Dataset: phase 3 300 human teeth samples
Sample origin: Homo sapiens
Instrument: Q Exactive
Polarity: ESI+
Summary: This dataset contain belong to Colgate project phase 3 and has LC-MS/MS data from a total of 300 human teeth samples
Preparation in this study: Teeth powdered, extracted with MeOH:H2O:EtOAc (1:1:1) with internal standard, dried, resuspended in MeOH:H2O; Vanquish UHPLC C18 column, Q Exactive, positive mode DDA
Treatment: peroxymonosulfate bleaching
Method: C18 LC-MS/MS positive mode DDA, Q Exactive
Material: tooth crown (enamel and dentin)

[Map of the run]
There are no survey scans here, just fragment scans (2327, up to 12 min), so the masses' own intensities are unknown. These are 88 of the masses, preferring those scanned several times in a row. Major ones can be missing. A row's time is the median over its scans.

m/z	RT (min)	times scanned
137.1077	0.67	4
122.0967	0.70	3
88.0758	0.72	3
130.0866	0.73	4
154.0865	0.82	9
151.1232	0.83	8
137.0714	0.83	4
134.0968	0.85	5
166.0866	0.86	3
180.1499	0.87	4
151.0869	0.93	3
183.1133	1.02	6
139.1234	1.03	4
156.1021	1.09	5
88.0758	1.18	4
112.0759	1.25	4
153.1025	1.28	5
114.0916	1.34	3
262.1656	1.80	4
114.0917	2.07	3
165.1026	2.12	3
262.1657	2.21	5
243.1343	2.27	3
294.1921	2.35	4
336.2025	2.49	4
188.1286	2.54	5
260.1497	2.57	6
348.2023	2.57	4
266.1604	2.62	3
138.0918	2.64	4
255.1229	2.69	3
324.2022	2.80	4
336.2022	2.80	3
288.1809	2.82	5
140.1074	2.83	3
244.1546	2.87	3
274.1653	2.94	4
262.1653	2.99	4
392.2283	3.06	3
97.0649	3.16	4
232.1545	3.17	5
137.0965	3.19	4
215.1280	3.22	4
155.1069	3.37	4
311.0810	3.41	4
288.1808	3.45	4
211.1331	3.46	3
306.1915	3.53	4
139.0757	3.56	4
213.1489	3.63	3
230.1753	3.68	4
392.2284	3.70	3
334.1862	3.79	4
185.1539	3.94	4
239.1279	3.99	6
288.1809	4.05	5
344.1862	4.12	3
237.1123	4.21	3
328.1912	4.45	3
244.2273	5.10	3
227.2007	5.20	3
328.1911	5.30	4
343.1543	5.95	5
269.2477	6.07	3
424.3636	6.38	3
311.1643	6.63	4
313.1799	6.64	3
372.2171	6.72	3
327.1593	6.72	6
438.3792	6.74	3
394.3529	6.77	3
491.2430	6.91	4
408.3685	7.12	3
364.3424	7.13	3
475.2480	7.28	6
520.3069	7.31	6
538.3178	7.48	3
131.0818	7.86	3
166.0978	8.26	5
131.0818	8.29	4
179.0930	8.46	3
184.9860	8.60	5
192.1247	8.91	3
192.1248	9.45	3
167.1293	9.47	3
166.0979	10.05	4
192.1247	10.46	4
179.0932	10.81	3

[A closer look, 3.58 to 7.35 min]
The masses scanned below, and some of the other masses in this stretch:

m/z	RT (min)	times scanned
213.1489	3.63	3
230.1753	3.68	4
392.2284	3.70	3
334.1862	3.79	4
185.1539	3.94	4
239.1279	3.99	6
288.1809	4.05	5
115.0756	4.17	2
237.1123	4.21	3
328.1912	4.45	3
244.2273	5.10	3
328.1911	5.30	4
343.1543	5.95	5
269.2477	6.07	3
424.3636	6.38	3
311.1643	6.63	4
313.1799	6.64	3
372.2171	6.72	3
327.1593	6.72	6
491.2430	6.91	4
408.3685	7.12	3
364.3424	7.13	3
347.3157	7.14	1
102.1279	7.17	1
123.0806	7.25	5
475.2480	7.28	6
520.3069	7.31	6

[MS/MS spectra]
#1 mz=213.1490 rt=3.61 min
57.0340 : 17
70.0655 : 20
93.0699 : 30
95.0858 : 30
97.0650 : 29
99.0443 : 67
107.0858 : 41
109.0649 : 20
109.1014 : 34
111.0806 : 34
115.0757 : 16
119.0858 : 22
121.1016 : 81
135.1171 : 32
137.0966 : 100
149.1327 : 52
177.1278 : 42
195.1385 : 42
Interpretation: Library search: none. No formula scored well. Mass differences fit H2O to 195.1385, 2 H2O to 177.1278, CH2O2 + H2O to 149.1327. Low-mass fragments fit 149.1327 C11H17+, 137.0966 C9H13O+, 121.1016 C9H13+, 107.0858 C8H11+, 99.0443 C5H7O2+.

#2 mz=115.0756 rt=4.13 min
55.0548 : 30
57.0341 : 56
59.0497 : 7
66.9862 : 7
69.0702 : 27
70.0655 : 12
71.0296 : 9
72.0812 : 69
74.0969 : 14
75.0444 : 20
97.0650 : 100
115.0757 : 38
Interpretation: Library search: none. No formula scored well. Mass differences fit H2O to 97.0650, CH2O2 to 69.0702, C2H4O2 to 55.0548. Low-mass fragments fit 97.0650 C6H9O+, 75.0444 C3H7O2+, 69.0702 C5H9+, 57.0341 C3H5O+, 55.0548 C4H7+.

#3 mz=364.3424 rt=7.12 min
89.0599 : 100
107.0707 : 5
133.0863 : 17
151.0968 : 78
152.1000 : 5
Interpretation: Tentatively 2-[2-(2-tetradecoxyethoxy)ethoxy]ethanol, CCCCCCCCCCCCCCOCCOCCOCCO or a related isomer (C20H42O4, [M+NH4]+). Likely class: Organooxygen compounds.

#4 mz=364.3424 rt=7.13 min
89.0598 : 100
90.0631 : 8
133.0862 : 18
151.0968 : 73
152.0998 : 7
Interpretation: Tentatively 2-[2-(2-tetradecoxyethoxy)ethoxy]ethanol, CCCCCCCCCCCCCCOCCOCCOCCO or a related isomer (C20H42O4, [M+NH4]+). Likely class: Organooxygen compounds.

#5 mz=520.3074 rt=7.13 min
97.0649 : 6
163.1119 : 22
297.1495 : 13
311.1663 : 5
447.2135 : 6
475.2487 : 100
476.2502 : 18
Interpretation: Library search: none. Candidate ion formulas, none certain: C32H42NO5+ 0.10. Low-mass fragments fit 163.1119 C11H15O+, 97.0649 C6H9O+.

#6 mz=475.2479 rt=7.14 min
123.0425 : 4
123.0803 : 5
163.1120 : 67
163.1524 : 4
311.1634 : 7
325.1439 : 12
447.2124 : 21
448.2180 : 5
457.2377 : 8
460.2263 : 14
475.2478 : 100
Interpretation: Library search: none. No formula scored well. Mass differences fit H2O to 457.2377. Low-mass fragments fit 163.1120 C11H15O+, 123.0803 C8H11O+.

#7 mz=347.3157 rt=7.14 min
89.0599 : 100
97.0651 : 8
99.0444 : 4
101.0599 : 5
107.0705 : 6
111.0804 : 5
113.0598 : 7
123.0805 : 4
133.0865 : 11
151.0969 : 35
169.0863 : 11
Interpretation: Appears at about the same time as scan 3, and the two masses fit one molecule, C20H42O4, as [M+NH4]+ there and [M+H]+ here. Tentatively 2-[2-(2-tetradecoxyethoxy)ethoxy]ethanol, CCCCCCCCCCCCCCOCCOCCOCCO or a related isomer (C20H42O4, [M+H]+).

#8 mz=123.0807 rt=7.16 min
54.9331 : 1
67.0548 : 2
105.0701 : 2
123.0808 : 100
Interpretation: C8H11O+; most likely C8H10O as [M+H]+. No structure assigned.
Possible structures for C8H10O [M+H]+ (probability):
  octa-1,7-dien-5-yn-3-ol, C=CC#CCC(O)C=C, p=5%
  2-cyclopent-2-en-1-ylprop-2-enal, C=C(C=O)C1C=CCC1, p=5%
  none of these, p=90%

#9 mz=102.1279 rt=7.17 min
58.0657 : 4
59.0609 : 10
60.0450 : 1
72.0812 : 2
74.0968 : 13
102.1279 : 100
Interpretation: [M+H]+ of C6H15N, probably Triethylamine, CCN(CC)CC.
Possible structures for C6H15N [M+H]+ (probability):
  Triethylamine, CCN(CC)CC, p=79%
  none of these, p=21%

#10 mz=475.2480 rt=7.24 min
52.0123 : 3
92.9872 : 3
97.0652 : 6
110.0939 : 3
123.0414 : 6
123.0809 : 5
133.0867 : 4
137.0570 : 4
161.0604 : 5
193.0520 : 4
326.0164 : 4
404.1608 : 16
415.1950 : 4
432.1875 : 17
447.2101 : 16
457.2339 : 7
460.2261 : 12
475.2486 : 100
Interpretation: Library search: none. No formula scored well. Low-mass fragments fit 133.0867 C6H13O3+, 123.0809 C8H11O+, 97.0652 C6H9O+.

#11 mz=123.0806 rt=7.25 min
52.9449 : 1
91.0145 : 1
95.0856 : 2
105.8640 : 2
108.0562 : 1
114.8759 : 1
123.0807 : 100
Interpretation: Ion formula probably C8H11O+.

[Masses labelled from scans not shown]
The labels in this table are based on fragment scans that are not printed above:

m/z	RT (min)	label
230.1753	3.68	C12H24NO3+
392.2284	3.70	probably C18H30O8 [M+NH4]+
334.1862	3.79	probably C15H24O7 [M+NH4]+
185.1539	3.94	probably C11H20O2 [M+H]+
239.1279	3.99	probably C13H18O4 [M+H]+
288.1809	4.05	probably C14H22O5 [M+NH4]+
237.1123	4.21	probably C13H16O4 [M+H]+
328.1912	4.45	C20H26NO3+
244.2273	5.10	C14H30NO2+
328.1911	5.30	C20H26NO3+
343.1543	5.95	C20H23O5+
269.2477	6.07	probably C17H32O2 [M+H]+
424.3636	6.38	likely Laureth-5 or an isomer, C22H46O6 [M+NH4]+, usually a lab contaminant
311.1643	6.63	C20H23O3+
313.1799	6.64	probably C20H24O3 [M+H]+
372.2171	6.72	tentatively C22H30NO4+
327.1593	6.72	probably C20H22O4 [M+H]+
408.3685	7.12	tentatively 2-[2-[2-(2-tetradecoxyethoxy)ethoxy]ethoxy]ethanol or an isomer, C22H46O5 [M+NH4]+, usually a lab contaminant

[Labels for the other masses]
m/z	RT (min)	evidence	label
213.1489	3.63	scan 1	unlabelled
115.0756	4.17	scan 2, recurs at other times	unlabelled (perhaps background, or a peak's tail)
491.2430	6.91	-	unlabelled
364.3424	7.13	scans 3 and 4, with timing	probably [M+NH4]+ of the molecule that gives 347.3157 (tentatively 2-[2-(2-tetradecoxyethoxy)ethoxy]ethanol or an isomer), usually a lab contaminant
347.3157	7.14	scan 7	tentatively 2-[2-(2-tetradecoxyethoxy)ethoxy]ethanol or an isomer, C20H42O4 [M+H]+, usually a lab contaminant
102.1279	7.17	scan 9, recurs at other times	likely Triethylamine, C6H15N [M+H]+, usually a lab contaminant (perhaps background, or a peak's tail)
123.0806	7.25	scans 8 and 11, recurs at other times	probably C8H10O [M+H]+ (perhaps background, or a peak's tail)
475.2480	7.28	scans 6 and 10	unlabelled
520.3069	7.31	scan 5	unlabelled

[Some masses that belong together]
- At 7.14 min, 2 masses probably come from one molecule, tentatively 2-[2-(2-tetradecoxyethoxy)ethoxy]ethanol or an isomer (C20H42O4), usually a lab contaminant: 347.3157 [M+H]+ and 364.3424 [M+NH4]+.